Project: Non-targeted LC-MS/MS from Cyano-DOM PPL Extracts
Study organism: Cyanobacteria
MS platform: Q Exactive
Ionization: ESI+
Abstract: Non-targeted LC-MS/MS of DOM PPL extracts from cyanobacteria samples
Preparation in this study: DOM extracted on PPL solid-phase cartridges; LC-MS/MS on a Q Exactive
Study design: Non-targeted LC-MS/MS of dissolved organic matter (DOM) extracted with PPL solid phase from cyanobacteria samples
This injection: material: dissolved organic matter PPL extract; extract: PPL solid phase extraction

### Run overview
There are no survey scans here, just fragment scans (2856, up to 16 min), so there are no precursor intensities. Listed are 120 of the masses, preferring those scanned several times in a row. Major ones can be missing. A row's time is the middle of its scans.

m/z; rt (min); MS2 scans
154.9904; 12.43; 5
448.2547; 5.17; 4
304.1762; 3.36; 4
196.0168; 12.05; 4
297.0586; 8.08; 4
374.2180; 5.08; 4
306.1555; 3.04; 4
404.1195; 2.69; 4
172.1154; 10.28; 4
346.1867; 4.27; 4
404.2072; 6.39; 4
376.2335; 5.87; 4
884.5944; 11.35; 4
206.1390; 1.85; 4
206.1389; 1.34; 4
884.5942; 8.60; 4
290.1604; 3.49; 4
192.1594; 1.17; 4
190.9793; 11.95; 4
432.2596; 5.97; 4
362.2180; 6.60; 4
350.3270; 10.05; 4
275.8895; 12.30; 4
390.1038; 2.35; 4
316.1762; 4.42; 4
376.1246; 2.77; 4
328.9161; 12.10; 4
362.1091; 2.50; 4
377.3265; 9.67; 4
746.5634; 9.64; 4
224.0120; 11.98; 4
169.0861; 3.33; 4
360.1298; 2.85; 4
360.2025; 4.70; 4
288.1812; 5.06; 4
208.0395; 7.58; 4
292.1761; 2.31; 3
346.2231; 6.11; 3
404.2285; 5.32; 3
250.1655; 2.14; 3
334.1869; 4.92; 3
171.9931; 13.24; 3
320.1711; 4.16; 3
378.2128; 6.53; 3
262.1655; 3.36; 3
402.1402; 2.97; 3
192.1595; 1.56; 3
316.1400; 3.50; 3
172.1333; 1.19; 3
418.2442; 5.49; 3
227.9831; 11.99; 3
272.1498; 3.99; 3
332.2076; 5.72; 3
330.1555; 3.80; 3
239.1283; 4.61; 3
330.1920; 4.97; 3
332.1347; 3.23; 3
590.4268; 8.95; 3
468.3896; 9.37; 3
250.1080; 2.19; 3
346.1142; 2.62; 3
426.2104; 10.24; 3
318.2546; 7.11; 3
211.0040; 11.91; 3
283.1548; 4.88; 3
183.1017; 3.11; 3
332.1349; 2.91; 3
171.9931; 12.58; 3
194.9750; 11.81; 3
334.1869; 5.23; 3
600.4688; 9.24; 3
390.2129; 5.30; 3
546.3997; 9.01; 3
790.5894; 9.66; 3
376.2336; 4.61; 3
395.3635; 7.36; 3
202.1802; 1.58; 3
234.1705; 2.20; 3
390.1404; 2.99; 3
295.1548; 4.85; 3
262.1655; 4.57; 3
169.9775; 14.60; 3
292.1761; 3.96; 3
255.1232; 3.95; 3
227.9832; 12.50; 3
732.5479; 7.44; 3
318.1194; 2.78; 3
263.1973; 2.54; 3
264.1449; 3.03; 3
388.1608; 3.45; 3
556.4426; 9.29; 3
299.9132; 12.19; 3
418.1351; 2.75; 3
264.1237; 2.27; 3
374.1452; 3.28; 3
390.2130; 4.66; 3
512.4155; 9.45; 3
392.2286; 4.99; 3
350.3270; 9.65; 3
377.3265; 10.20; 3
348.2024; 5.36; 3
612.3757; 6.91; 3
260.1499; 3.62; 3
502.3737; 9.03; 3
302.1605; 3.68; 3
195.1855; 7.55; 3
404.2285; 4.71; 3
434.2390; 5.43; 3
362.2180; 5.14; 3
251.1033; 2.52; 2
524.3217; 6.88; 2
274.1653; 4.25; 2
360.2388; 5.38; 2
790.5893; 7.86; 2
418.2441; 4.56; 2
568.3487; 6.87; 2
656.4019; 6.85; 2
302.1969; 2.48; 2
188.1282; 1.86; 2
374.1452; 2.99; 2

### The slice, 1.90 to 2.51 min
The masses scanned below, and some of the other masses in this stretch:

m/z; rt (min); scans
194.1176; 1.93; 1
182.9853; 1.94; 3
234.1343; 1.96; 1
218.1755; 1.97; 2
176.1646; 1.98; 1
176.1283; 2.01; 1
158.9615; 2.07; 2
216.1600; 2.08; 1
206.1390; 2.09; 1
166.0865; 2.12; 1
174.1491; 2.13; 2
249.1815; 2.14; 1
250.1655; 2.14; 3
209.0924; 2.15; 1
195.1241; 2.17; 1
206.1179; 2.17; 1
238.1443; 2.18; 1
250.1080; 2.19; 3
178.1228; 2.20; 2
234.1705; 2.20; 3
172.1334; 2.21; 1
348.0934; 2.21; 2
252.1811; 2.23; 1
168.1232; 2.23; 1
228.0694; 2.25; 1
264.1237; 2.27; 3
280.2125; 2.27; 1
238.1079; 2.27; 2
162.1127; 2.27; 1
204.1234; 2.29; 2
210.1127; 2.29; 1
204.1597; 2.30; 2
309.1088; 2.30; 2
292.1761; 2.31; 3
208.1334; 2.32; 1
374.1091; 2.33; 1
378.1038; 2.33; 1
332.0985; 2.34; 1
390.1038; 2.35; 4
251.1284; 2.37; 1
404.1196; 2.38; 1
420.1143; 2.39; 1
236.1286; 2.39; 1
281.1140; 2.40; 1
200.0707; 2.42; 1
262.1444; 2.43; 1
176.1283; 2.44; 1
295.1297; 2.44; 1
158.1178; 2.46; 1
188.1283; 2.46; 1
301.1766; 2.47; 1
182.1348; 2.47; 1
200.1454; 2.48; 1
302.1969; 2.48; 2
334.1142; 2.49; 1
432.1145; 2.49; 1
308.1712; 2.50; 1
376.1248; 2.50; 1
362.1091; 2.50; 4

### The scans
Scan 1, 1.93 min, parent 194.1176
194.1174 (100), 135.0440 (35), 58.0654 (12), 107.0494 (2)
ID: Tentatively (4-carboxyphenyl)methyl-trimethylazanium, C[N+](C)(C)Cc1ccc(C(=O)O)cc1 or a related isomer (C11H16NO2, [M]+).
Ranked candidates for C11H16NO2 [M]+:
- (4-carboxyphenyl)methyl-trimethylazanium, C[N+](C)(C)Cc1ccc(C(=O)O)cc1 0.35
- (3-carboxyphenyl)methyl-trimethylazanium, C[N+](C)(C)Cc1cccc(C(=O)O)c1 0.06
- other 0.59
Peaks:
- 58.0654 C3H8N+
- 107.0494 C7H7O+
- 135.0440 C8H7O2+
- 194.1174 precursor

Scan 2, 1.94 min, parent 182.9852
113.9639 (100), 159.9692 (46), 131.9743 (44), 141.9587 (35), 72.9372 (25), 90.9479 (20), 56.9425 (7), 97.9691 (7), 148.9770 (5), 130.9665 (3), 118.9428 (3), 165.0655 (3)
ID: Reads as inorganic or metal-containing ion.

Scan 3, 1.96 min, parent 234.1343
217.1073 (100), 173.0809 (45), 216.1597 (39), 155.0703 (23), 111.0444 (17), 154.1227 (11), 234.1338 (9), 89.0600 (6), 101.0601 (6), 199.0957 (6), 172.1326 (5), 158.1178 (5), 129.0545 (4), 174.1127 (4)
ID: [M+NH4]+ of C10H16O5; probably Lactone G (AA-DEG), O=C1CCCCC(=O)OCCOCCO1 or a near isomer.
Ranked candidates for C10H16O5 [M+NH4]+:
- Lactone G (AA-DEG), O=C1CCCCC(=O)OCCOCCO1 0.41
- other 0.59
Peaks:
- 89.0600 C4H9O2+
- 101.0601 C5H9O2+
- 111.0444 C6H7O2+
- 129.0545 C6H9O3+
- 154.1227 C9H16NO+
- 155.0703 C8H11O3+
- 158.1178 C8H16NO2+
- 172.1326 C9H18NO2+
- 173.0809 C8H13O4+
- 174.1127 C8H16NO3+
- 199.0957 C10H15O4+
- 217.1073 C10H17O5+
- 234.1338 precursor

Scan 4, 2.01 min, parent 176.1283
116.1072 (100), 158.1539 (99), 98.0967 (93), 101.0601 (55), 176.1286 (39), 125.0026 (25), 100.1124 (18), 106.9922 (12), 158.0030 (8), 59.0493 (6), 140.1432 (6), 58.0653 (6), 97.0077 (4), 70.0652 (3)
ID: Ion C8H18NO3+, likely [M+H]+ of C8H17NO3; structure open. Class: Carboxylic acids and derivatives.
Peaks:
- 58.0653 C3H8N+
- 59.0493 C3H7O+
- 98.0967 C6H12N+
- 100.1124 C6H14N+
- 101.0601 C5H9O2+
- 116.1072 C6H14NO+
- 176.1286 precursor

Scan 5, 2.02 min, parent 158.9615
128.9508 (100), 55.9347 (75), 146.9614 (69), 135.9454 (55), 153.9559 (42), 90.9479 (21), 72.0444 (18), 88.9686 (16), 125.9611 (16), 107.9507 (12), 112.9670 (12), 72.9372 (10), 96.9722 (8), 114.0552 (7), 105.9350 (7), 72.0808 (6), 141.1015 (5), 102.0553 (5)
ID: Reads as salt cluster ion.

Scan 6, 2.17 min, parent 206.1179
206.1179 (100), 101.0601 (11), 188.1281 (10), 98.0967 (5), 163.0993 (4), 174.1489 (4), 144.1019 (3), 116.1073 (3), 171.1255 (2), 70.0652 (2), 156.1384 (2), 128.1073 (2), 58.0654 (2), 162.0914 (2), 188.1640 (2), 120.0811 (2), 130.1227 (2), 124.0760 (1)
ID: Ion C12H16NO2+, likely [M+H]+ of C12H15NO2; structure open.
Peaks:
- 58.0654 C3H8N+
- 70.0652 C4H8N+
- 98.0967 C6H12N+
- 101.0601 C5H9O2+
- 120.0811 C8H10N+
- 124.0760 C7H10NO+
- 162.0914 C10H12NO+
- 163.0993 C10H13NO+•
- 206.1179 precursor

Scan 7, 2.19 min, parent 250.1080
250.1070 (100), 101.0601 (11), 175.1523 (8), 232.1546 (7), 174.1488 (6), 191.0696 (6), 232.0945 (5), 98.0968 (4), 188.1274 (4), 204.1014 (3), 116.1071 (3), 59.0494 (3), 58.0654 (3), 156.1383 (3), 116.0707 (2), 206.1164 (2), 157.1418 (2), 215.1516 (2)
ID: Ion formula probably C13H16NO4+. A better scan would help confirm this.

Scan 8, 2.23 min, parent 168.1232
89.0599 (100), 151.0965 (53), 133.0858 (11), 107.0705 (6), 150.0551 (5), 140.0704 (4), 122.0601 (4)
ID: Likely Triethylene glycol, OCCOCCOCCO (C6H14O4, [M+NH4]+). Class: Organooxygen compounds.
Ranked candidates for C6H14O4 [M+NH4]+:
- Triethylene glycol, OCCOCCOCCO 0.81
- other 0.19
Peaks:
- 89.0599 C4H9O2+ from *CCOCCO
- 107.0705 C4H11O3+ from *OCCOCCO
- 133.0858 C6H13O3+
- 151.0965 C6H15O4+

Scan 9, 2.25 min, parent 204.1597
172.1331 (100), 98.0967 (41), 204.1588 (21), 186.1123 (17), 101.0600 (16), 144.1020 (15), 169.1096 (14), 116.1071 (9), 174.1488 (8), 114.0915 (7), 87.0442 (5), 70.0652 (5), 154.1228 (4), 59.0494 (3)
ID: Ion C10H22NO3+, likely [M+H]+ of C10H21NO3; structure open.
Peaks:
- 70.0652 C4H8N+
- 87.0442 C4H7O2+
- 98.0967 C6H12N+
- 101.0600 C5H9O2+
- 114.0915 C6H12NO+
- 116.1071 C6H14NO+
- 144.1020 C7H14NO2+
- 154.1228 C9H16NO+
- 172.1331 C9H18NO2+
- 174.1488 C9H20NO2+
- 204.1588 precursor

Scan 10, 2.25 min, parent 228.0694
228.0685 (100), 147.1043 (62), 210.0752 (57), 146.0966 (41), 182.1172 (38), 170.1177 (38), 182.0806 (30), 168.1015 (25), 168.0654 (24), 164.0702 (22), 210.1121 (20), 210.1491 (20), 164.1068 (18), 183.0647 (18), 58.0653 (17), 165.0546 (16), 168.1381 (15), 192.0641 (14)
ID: Ion C10H14NO3S+, likely [M+H]+ of C10H13NO3S; structure open.
Peaks:
- 58.0653 C3H8N+
- 146.0966 C10H12N+
- 147.1043 C10H13N+•
- 164.0702 C9H10NO2+
- 164.1068 C10H14NO+
- 165.0546 C9H9O3+
- 168.0654 C8H10NO3+
- 168.1015 C9H14NO2+
- 182.0806 C9H12NO3+
- 228.0685 precursor

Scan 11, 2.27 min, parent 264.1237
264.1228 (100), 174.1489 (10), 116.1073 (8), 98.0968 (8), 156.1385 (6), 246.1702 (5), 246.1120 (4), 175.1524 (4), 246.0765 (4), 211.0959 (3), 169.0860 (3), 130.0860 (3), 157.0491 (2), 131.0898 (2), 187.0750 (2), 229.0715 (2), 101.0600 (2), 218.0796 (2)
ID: Ion C14H18NO4+, likely [M+H]+ of C14H17NO4; structure open. A better scan would help confirm this.
Peaks:
- 98.0968 C6H12N+
- 101.0600 C5H9O2+
- 116.1073 C6H14NO+
- 130.0860 C6H12NO2+
- 157.0491 C7H9O4+
- 169.0860 C9H13O3+
- 187.0750 C12H11O2+
- 211.0959 C11H15O4+
- 246.1120 C14H16NO3+
- 264.1228 precursor

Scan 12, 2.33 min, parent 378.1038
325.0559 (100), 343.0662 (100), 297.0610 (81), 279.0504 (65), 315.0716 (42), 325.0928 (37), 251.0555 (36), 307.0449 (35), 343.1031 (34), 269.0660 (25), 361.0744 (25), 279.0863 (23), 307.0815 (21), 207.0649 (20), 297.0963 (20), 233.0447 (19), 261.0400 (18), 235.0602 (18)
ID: The ion is C14H20NO11+.
Peaks:
- 207.0649 C11H11O4+
- 233.0447 C12H9O5+
- 235.0602 C12H11O5+
- 251.0555 C12H11O6+
- 261.0400 C13H9O6+
- 269.0660 C12H13O7+
- 279.0504 C13H11O7+
- 297.0610 C13H13O8+
- 307.0449 C14H11O8+
- 315.0716 C13H15O9+
- 325.0559 C14H13O9+
- 343.0662 C14H15O10+

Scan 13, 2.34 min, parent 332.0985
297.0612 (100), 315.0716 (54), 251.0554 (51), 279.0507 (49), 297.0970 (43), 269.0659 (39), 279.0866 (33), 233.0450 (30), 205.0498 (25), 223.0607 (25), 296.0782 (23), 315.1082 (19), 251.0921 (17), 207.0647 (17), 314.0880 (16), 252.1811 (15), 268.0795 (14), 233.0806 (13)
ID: The ion is C13H18NO9+.
Peaks:
- 205.0498 C11H9O4+
- 207.0647 C11H11O4+
- 223.0607 C11H11O5+
- 233.0450 C12H9O5+
- 251.0554 C12H11O6+
- 269.0659 C12H13O7+
- 279.0507 C13H11O7+
- 296.0782 C13H14NO7+
- 297.0612 C13H13O8+
- 314.0880 C13H16NO8+
- 315.0716 C13H15O9+

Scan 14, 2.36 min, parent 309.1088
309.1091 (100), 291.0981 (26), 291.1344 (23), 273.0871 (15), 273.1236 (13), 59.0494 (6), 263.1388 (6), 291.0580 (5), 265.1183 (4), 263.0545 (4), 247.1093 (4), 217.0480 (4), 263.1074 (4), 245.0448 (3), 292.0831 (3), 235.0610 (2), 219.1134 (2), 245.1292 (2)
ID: Ion C14H17N2O6+, likely [M+H]+ of C14H16N2O6; structure open.
Peaks:
- 59.0494 C3H7O+
- 219.1134 C12H15N2O2+
- 235.0610 C12H11O5+
- 245.0448 C13H9O5+
- 247.1093 C13H15N2O3+
- 263.0545 C13H11O6+
- 265.1183 C13H17N2O4+
- 273.0871 C14H13N2O4+
- 291.0981 C14H15N2O5+
- 292.0831 C14H14NO6+
- 309.1091 precursor

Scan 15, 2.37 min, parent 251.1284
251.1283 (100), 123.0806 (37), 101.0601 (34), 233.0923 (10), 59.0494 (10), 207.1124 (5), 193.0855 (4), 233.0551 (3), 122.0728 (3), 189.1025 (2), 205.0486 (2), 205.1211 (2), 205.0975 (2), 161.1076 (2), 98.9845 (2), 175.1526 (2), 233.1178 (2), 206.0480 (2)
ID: Ion C14H19O4+, likely [M+H]+ of C14H18O4; structure open.
Peaks:
- 59.0494 C3H7O+
- 101.0601 C5H9O2+
- 123.0806 C8H11O+
- 193.0855 C11H13O3+
- 233.1178 C14H17O3+
- 251.1283 precursor

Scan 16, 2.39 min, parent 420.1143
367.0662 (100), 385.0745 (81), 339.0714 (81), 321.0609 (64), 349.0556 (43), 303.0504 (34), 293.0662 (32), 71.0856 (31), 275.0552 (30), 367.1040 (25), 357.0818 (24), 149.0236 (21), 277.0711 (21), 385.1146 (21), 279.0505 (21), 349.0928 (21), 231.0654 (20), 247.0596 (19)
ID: Ion C16H22NO12+, likely [M+NH4]+ of C16H18O12; structure open.
Peaks:
- 71.0856 C5H11+
- 149.0236 C8H5O3+
- 231.0654 C13H11O4+
- 247.0596 C13H11O5+
- 275.0552 C14H11O6+
- 277.0711 C14H13O6+
- 279.0505 C13H11O7+
- 293.0662 C14H13O7+
- 303.0504 C15H11O7+
- 321.0609 C15H13O8+
- 339.0714 C15H15O9+
- 349.0556 C16H13O9+
- 357.0818 C15H17O10+
- 367.0662 C16H15O10+

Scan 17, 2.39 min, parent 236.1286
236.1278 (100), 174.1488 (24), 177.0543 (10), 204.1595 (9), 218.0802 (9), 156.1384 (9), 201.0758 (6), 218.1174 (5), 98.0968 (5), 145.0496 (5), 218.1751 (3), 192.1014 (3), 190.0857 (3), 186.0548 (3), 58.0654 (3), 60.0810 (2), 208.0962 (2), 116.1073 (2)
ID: The ion is C13H18NO3+. A better scan would help confirm this.

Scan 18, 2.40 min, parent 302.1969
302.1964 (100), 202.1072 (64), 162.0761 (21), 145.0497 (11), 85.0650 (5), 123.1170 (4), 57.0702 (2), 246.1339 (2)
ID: Likely CC1(C)CC(O)CC(C)(C)N1CCOC(=O)CCC(=O)O (C15H27NO5, [M+H]+).
Ranked candidates for C15H27NO5 [M+H]+:
- CC1(C)CC(O)CC(C)(C)N1CCOC(=O)CCC(=O)O 0.73
- other 0.27
Peaks:
- 85.0650 C5H9O+
- 123.1170 C9H15+
- 145.0497 C6H9O4+ from *CCOC(=O)CCC(=O)O
- 162.0761 C6H12NO4+
- 202.1072 C9H16NO4+
- 302.1964 precursor

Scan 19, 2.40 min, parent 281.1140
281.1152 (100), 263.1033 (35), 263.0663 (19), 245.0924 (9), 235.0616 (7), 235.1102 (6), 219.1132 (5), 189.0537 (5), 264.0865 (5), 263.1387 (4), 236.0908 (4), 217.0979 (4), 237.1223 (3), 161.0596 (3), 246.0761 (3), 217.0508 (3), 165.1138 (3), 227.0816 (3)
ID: The ion is C13H17N2O5+.
Peaks:
- 161.0596 C10H9O2+
- 217.0508 C12H9O4+
- 217.0979 C12H13N2O2+
- 219.1132 C12H15N2O2+
- 227.0816 C13H11N2O2+
- 235.0616 C12H11O5+
- 236.0908 C12H14NO4+
- 237.1223 C12H17N2O3+
- 245.0924 C13H13N2O3+
- 246.0761 C13H12NO4+
- 263.1033 C13H15N2O4+
- 264.0865 C13H14NO5+
- 281.1152 precursor

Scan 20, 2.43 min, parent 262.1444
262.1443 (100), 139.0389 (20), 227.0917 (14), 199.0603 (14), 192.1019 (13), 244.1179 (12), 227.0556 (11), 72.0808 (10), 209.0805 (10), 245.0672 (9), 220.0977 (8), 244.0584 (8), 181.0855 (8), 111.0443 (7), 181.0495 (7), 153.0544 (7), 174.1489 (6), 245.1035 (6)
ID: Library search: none. No formula scored well. Precursor loses C3H6 to 220.0977. Fragments with one fitting formula: 111.0443 C6H7O2+, 72.0808 C4H10N+.

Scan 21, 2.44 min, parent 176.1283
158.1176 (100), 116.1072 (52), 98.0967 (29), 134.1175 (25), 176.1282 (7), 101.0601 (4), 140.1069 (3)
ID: Ion C8H18NO3+, likely [M+H]+ of C8H17NO3; structure open.
Ranked candidates for C8H17NO3 [M+H]+:
- N,N-bis(2-hydroxypropyl)acetamide, CC(=O)N(CC(C)O)CC(C)O 0.12
- other 0.88
Peaks:
- 98.0967 C6H12N+
- 101.0601 C5H9O2+
- 116.1072 C6H14NO+
- 134.1175 C6H16NO2+
- 158.1176 C8H16NO2+
- 176.1282 precursor

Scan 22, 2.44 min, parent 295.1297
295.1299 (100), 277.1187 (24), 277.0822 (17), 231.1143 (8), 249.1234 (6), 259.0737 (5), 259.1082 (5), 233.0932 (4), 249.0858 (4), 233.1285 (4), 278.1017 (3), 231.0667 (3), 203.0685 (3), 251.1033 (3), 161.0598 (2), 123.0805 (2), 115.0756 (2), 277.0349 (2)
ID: The ion is C14H19N2O5+.
Peaks:
- 115.0756 C6H11O2+
- 123.0805 C8H11O+
- 161.0598 C10H9O2+
- 231.1143 C13H15N2O2+
- 233.0932 C12H13N2O3+
- 233.1285 C13H17N2O2+
- 249.1234 C13H17N2O3+
- 251.1033 C12H15N2O4+
- 259.1082 C14H15N2O3+
- 277.1187 C14H17N2O4+
- 278.1017 C14H16NO5+
- 295.1299 precursor

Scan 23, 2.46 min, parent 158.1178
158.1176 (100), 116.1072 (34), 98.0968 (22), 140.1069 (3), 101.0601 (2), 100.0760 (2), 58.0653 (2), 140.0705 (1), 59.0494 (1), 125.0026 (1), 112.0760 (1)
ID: Comes out with scan 21, and the two masses fit one molecule, C8H17NO3, as [M+H]+ there and [M+H-H2O]+ here. So this ion is probably C8H16NO2+.
Peaks:
- 58.0653 C3H8N+
- 98.0968 C6H12N+
- 100.0760 C5H10NO+
- 101.0601 C5H9O2+
- 116.1072 C6H14NO+
- 140.1069 C8H14NO+
- 158.1176 precursor

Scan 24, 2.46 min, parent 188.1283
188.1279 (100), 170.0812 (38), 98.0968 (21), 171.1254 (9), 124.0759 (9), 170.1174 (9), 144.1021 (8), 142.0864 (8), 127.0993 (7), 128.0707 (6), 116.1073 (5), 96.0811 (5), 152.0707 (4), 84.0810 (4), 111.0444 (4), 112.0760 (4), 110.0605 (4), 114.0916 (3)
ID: Ion formula probably C9H18NO3+.
Peaks:
- 84.0810 C5H10N+
- 96.0811 C6H10N+
- 98.0968 C6H12N+
- 110.0605 C6H8NO+
- 111.0444 C6H7O2+
- 112.0760 C6H10NO+
- 114.0916 C6H12NO+
- 116.1073 C6H14NO+
- 124.0759 C7H10NO+
- 128.0707 C6H10NO2+
- 142.0864 C7H12NO2+
- 144.1021 C7H14NO2+
- 170.1174 C9H16NO2+
- 188.1279 precursor

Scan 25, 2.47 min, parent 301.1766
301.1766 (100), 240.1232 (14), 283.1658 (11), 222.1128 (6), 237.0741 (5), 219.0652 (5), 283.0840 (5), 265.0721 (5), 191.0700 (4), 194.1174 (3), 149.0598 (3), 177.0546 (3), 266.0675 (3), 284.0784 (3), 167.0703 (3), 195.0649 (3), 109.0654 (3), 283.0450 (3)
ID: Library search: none. Tentative formulas, best first: C14H25N2O5+, score 0.76. The first would be C14H24N2O5 as [M+H]+. Assuming C14H25N2O5+: assigned product ions: 283.1658 C14H23N2O4+, 240.1232 C12H18NO4+, 222.1128 C12H16NO3+, 194.1174 C11H16NO2+, 191.0700 C11H11O3+, 167.0703 C9H11O3+, 149.0598 C9H9O2+, 109.0654 C7H9O+. Precursor loses H2O to 283.1658.

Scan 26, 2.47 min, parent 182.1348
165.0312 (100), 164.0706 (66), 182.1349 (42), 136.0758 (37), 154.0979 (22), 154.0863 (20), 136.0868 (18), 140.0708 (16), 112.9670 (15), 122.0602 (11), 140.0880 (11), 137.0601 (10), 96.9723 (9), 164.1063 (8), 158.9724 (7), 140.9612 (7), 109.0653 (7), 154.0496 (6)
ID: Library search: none. No formula scored well. Precursor loses C3H6 to 140.0880.

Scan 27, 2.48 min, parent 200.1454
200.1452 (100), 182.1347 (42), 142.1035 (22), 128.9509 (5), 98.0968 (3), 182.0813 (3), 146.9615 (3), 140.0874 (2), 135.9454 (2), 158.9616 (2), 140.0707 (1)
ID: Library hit: Triisopropanolamine borate; C9H18BNO3; [M+H]+; CC1CN2CC(C)OB(O1)OC(C)C2.

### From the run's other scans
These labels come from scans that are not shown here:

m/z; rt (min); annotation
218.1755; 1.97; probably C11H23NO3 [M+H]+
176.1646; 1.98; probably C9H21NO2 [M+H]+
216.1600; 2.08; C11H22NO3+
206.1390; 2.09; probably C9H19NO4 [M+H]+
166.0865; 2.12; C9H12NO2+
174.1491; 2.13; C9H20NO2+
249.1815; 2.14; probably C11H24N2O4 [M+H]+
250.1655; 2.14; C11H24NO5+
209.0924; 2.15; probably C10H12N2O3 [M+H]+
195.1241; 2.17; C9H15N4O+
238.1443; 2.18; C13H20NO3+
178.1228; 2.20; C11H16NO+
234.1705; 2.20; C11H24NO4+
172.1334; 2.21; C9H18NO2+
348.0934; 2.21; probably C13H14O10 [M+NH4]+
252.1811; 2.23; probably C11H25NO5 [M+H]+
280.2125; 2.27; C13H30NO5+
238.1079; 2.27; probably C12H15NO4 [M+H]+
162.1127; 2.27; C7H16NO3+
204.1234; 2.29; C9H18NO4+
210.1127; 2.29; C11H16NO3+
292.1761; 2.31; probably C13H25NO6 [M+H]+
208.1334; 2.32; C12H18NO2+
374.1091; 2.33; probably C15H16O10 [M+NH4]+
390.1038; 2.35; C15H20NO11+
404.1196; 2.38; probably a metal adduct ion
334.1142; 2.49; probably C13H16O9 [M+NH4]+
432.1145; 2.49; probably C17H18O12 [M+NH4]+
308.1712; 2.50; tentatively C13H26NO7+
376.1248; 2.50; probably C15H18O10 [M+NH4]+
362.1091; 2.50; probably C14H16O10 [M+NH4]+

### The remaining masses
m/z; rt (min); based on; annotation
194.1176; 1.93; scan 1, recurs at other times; tentatively (4-carboxyphenyl)methyl-trimethylazanium or an isomer, C11H16NO2 [M]+, usually a lab contaminant (perhaps background, or a peak's tail)
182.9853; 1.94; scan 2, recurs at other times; probably an inorganic or metal-containing ion (perhaps background, or a peak's tail)
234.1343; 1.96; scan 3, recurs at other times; likely Lactone G (AA-DEG) or an isomer, C10H16O5 [M+NH4]+, usually a lab contaminant (perhaps background, or a peak's tail)
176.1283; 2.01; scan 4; probably C8H17NO3 [M+H]+
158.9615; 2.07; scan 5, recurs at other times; probably a salt cluster ion (perhaps background, or a peak's tail)
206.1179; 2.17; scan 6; probably C12H15NO2 [M+H]+
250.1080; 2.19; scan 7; tentatively C13H16NO4+
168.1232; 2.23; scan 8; likely Triethylene glycol, C6H14O4 [M+NH4]+, usually a lab contaminant
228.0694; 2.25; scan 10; probably C10H13NO3S [M+H]+
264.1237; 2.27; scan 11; probably C14H17NO4 [M+H]+
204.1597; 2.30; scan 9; probably C10H21NO3 [M+H]+
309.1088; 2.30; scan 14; probably C14H16N2O6 [M+H]+
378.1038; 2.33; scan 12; C14H20NO11+
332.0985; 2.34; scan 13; C13H18NO9+
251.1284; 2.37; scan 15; probably C14H18O4 [M+H]+
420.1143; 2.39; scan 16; probably C16H18O12 [M+NH4]+
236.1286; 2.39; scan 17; probably C13H18NO3+
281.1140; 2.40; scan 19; C13H17N2O5+
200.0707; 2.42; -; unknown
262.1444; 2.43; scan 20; unknown
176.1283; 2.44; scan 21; probably C8H17NO3 [M+H]+
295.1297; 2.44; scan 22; C14H19N2O5+
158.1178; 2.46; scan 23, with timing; probably [M+H-H2O]+ of the molecule that gives 176.1283 (C8H17NO3)
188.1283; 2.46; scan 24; tentatively C9H18NO3+
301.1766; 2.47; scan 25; unknown
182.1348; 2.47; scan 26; unknown
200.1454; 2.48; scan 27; putatively Triisopropanolamine borate, C9H18BNO3 [M+H]+, usually a lab contaminant
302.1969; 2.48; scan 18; likely CC1(C)CC(O)CC(C)(C)N1CCOC(=O)CCC(=O)O, C15H27NO5 [M+H]+, usually a lab contaminant

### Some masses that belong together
- At 2.44 min, 2 masses probably come from one molecule, C8H17NO3: 176.1283 [M+H]+ and 158.1178 [M+H-H2O]+.